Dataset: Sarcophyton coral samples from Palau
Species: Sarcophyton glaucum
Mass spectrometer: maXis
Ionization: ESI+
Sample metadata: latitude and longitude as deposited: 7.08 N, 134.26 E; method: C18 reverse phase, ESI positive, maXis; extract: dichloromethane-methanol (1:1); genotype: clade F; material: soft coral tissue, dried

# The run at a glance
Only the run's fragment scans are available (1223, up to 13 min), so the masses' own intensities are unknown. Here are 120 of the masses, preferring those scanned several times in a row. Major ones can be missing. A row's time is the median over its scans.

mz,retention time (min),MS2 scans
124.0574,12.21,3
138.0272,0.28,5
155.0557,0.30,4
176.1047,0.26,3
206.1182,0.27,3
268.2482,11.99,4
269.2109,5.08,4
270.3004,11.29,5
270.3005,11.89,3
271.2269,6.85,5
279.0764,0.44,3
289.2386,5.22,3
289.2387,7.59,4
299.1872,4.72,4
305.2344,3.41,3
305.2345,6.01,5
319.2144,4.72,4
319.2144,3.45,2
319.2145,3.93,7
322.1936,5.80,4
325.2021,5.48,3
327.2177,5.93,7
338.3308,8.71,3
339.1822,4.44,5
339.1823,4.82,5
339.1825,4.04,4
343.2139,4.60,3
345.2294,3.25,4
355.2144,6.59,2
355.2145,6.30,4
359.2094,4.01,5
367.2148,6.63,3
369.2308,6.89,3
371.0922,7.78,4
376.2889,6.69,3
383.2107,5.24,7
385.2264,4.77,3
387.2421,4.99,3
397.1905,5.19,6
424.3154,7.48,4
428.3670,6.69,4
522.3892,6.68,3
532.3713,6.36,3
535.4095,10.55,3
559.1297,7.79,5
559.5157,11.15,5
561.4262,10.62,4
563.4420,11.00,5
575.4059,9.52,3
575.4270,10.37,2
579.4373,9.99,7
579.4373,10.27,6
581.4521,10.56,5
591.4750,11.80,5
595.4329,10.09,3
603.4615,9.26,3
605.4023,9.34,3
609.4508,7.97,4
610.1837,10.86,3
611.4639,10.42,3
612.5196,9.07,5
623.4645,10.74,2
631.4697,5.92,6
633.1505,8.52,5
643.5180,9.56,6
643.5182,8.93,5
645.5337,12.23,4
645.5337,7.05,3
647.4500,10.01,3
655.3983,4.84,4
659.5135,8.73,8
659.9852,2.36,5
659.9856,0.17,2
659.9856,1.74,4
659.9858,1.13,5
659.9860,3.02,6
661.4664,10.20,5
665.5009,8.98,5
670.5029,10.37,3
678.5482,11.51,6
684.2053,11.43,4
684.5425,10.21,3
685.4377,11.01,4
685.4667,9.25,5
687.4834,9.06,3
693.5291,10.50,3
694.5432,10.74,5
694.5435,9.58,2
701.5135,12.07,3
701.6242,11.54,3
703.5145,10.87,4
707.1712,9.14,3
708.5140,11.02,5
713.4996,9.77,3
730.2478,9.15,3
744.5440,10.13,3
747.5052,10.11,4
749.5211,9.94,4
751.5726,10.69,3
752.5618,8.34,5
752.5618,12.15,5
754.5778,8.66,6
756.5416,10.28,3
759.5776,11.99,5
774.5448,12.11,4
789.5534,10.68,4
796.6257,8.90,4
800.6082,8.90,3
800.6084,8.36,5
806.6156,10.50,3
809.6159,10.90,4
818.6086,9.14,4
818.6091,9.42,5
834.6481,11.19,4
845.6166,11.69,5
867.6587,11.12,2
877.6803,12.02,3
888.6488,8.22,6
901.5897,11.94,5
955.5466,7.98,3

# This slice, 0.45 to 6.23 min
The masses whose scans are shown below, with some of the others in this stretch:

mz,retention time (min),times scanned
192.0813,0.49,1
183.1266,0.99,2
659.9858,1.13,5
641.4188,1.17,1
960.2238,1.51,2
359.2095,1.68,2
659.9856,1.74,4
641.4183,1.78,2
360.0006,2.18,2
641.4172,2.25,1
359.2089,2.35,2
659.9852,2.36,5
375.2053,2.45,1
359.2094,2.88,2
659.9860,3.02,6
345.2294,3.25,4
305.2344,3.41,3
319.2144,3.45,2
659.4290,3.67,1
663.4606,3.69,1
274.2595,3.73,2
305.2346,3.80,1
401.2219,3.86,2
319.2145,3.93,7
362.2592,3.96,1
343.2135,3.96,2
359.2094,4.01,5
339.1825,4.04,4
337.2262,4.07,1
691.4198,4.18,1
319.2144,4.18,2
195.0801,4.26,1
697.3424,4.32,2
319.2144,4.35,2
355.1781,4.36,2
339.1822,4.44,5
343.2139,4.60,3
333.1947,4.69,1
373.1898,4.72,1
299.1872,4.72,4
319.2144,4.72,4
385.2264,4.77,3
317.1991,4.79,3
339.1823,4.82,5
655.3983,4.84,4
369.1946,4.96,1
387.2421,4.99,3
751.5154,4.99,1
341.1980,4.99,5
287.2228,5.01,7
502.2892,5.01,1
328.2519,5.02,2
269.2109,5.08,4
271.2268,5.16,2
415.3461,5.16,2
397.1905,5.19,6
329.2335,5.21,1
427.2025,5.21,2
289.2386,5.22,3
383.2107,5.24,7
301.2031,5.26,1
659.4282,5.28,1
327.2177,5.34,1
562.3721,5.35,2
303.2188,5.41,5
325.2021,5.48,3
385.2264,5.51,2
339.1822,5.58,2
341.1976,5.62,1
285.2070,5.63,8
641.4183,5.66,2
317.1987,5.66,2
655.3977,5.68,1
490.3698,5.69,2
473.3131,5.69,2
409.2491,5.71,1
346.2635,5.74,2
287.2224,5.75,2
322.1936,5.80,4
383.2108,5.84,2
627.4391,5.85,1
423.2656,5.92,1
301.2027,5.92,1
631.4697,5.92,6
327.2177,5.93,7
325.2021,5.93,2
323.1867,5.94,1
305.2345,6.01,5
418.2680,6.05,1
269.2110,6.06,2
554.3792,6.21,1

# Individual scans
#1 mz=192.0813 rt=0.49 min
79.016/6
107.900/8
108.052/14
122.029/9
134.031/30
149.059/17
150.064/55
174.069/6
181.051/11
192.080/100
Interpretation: Precursor loses H2O to 174.069. No formula scored well. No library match.

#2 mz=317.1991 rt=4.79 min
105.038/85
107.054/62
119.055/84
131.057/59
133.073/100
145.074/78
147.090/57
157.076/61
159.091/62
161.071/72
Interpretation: Small ions: 159.091 C10H11N2+, 157.076 C10H9N2+. Possible markers: 159.091 (tryptophan immonium). No formula scored well. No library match.

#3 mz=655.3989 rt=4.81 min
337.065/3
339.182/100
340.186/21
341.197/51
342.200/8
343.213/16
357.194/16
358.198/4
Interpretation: Tentative composition C40H56NaO6+.

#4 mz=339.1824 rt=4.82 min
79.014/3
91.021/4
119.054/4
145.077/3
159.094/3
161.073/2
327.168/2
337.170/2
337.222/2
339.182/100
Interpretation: The ion is C18H27O6+. Possibly formed in the source.

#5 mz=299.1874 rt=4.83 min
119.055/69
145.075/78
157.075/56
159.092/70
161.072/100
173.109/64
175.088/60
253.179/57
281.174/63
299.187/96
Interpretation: Small ions: 159.092 C10H11N2+, 157.075 C10H9N2+. Possible markers: 159.092 (tryptophan immonium). No formula scored well. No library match.

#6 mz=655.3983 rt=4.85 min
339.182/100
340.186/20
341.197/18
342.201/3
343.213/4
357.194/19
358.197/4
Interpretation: Tentative composition C40H56NaO6+.

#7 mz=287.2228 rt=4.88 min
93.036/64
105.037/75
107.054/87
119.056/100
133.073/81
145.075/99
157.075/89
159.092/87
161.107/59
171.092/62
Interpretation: Small ions: 161.107 C10H13N2+, 159.092 C10H11N2+, 145.075 C9H9N2+. Possible markers: 159.092 (tryptophan immonium). No formula scored well. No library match.

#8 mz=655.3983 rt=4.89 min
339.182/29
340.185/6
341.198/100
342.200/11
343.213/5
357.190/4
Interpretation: Tentative composition C40H56NaO6+.

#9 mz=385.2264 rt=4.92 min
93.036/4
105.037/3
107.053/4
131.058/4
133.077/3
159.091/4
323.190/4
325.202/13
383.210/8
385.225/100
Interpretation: Small ions: 133.077 C8H9N2+. No formula scored well. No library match.

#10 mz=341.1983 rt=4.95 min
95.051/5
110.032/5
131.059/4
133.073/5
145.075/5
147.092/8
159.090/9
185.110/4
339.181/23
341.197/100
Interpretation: Small ions: 147.092 C9H11N2+, 145.075 C9H9N2+. No formula scored well. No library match.

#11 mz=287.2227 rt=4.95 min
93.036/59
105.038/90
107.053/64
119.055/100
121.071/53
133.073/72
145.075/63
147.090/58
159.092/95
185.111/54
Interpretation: Small ions: 159.092 C10H11N2+. Possible markers: 159.092 (tryptophan immonium). No formula scored well. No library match.

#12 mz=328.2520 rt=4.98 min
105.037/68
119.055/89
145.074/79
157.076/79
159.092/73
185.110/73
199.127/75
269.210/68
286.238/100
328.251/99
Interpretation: No formula scored well. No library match.

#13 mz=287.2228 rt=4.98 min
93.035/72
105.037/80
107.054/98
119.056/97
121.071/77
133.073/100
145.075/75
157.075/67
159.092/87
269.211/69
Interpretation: Precursor loses H2O to 269.211. Small ions: 159.092 C10H11N2+, 157.075 C10H9N2+. Possible markers: 159.092 (tryptophan immonium). No formula scored well. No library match.

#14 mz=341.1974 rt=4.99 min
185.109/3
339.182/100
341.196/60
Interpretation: Tentative composition C18H29O6+. Possibly formed in the source.

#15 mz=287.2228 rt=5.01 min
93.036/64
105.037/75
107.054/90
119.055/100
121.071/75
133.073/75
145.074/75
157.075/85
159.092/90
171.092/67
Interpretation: Small ions: 159.092 C10H11N2+, 157.075 C10H9N2+. Possible markers: 159.092 (tryptophan immonium). No formula scored well. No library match.

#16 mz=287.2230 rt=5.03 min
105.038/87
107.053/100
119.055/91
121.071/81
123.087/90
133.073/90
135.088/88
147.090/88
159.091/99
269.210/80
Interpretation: Small ions: 159.091 C10H11N2+. Possible markers: 159.091 (tryptophan immonium). No formula scored well. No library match.

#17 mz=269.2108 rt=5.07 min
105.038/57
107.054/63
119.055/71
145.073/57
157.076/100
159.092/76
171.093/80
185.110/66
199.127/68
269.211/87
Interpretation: No formula scored well. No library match.

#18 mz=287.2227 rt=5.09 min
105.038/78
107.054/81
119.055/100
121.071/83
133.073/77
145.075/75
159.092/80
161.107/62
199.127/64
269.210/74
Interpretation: Small ions: 161.107 C10H13N2+, 159.092 C10H11N2+. Possible markers: 159.092 (tryptophan immonium). No formula scored well. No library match.

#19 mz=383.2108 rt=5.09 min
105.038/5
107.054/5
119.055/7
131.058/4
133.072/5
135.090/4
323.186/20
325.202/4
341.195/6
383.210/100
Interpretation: Tentative composition C26H27N2O+. Possibly formed in the source.

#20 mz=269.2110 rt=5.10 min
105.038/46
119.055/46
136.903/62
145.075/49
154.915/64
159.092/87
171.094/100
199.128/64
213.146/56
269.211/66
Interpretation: No formula scored well. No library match.

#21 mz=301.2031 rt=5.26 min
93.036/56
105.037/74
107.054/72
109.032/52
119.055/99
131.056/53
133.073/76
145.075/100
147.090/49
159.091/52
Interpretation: No formula scored well. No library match.

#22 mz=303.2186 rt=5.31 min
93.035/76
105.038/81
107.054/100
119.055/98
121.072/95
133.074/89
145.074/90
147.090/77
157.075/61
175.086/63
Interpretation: No formula scored well. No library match.

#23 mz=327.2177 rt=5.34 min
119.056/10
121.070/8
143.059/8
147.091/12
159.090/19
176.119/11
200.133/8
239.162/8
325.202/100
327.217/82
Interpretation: No formula scored well. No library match.

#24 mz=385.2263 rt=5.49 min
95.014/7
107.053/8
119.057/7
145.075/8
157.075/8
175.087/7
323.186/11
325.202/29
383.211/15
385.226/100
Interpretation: No formula scored well. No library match.

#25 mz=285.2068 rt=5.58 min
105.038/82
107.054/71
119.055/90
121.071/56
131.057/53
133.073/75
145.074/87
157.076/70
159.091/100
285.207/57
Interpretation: Small ions: 159.091 C10H11N2+, 157.076 C10H9N2+. Possible markers: 159.091 (tryptophan immonium). No formula scored well. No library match.

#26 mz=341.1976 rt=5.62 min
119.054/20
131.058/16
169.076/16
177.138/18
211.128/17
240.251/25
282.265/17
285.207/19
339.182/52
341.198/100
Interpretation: Tentative composition C18H29O6+. Possibly formed in the source.

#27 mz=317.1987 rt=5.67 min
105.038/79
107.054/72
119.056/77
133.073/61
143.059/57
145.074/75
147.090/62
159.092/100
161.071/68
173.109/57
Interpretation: Small ions: 159.092 C10H11N2+. Possible markers: 159.092 (tryptophan immonium). No formula scored well. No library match.

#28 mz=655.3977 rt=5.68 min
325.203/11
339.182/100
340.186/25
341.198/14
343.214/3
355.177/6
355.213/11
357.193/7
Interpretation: The ion is C40H56NaO6+.

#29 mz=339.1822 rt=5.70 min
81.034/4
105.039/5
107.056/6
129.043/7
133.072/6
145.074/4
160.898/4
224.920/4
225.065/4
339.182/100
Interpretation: The ion is C18H27O6+. Possibly formed in the source.

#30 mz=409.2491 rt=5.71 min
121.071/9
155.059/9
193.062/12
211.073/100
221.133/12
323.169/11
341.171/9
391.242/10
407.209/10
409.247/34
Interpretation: Tentative composition C25H33N2O3+.

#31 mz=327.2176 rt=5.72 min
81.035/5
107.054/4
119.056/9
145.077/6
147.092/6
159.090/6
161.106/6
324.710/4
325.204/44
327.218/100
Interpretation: Small ions: 147.092 C9H11N2+. No formula scored well. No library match.

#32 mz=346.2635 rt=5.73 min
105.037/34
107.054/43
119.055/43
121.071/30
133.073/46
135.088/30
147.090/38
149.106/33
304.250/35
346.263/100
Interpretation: No formula scored well. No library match.

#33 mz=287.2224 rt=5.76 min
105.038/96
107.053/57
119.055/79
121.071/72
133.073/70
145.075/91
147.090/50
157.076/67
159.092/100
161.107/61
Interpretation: Small ions: 161.107 C10H13N2+, 159.092 C10H11N2+, 157.076 C10H9N2+. Possible markers: 159.092 (tryptophan immonium). No formula scored well. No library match.

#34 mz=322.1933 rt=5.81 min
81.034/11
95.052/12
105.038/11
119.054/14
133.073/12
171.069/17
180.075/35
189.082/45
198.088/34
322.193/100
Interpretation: Small ions: 81.034 C5H5O+. No formula scored well. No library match.

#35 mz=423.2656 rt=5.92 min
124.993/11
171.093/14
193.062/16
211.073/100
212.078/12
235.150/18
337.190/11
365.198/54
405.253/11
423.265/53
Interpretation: Tentative composition C26H35N2O3+.

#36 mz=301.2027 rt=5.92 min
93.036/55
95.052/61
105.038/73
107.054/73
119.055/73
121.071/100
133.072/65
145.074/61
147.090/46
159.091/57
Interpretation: Small ions: 159.091 C10H11N2+. Possible markers: 159.091 (tryptophan immonium). No formula scored well. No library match.

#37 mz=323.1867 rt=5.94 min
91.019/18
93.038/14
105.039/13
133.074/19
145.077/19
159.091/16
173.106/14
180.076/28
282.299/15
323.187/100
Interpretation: Small ions: 159.091 C10H11N2+. Possible markers: 159.091 (tryptophan immonium). No formula scored well. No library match.

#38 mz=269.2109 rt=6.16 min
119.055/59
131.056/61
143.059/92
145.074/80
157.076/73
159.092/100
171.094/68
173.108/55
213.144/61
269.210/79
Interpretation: No formula scored well. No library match.

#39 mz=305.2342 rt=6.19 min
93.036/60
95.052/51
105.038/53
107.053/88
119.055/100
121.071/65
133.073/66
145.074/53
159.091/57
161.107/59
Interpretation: Small ions: 161.107 C10H13N2+, 159.091 C10H11N2+. Possible markers: 159.091 (tryptophan immonium). No formula scored well. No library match.

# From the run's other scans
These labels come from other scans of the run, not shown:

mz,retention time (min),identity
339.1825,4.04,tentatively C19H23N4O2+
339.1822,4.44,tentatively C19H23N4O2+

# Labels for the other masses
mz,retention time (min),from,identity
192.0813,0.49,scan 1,unlabelled
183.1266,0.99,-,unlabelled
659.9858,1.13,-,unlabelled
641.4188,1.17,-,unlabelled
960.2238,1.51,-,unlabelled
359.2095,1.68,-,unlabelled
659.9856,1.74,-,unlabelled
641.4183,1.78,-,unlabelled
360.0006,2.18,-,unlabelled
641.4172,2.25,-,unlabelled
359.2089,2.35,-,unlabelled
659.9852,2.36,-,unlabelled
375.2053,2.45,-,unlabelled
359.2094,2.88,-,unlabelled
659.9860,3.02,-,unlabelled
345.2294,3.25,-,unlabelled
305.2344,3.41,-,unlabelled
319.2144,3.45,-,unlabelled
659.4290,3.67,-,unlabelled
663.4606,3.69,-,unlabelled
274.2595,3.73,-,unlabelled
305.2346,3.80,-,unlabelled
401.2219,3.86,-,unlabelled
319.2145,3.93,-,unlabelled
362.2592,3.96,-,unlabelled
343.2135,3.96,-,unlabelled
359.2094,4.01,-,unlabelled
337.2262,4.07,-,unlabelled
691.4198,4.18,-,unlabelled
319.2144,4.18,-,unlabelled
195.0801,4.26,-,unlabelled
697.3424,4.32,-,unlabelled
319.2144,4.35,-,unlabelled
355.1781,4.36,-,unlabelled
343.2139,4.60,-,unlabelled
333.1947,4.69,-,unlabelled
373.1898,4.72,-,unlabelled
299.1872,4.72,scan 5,unlabelled
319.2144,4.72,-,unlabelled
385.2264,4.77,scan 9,unlabelled
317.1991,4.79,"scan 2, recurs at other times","unlabelled (perhaps background, or a peak's tail)"
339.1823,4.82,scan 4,probably C18H27O6+
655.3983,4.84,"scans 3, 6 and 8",tentatively C40H56NaO6+
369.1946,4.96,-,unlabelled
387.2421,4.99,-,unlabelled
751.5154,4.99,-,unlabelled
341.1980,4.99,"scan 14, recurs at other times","tentatively C18H29O6+ (perhaps background, or a peak's tail)"
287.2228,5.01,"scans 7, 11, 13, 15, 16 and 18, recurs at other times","unlabelled (perhaps background, or a peak's tail)"
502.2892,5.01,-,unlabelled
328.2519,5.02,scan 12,unlabelled
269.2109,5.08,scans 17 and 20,unlabelled
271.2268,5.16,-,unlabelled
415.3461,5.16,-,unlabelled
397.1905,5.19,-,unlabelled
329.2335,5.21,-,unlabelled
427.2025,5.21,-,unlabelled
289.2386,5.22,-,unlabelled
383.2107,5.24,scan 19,tentatively C26H27N2O+
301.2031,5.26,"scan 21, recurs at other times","unlabelled (perhaps background, or a peak's tail)"
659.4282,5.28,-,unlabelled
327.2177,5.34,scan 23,unlabelled
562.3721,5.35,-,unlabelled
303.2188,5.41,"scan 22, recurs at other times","unlabelled (perhaps background, or a peak's tail)"
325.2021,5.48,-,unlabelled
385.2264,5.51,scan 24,unlabelled
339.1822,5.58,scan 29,probably C18H27O6+
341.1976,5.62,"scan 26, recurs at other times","tentatively C18H29O6+ (perhaps background, or a peak's tail)"
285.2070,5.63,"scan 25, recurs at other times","unlabelled (perhaps background, or a peak's tail)"
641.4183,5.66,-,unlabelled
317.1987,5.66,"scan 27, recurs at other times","unlabelled (perhaps background, or a peak's tail)"
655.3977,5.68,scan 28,probably C40H56NaO6+
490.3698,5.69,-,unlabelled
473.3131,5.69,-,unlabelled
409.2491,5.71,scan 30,tentatively C25H33N2O3+
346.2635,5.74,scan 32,unlabelled
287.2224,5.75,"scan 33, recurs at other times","unlabelled (perhaps background, or a peak's tail)"
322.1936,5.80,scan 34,unlabelled
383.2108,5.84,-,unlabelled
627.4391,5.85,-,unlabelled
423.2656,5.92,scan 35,tentatively C26H35N2O3+
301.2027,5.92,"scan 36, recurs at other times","unlabelled (perhaps background, or a peak's tail)"
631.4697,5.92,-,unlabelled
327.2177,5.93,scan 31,unlabelled
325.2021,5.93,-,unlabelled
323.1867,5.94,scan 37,unlabelled
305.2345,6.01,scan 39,unlabelled
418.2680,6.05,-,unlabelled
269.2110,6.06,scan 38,unlabelled
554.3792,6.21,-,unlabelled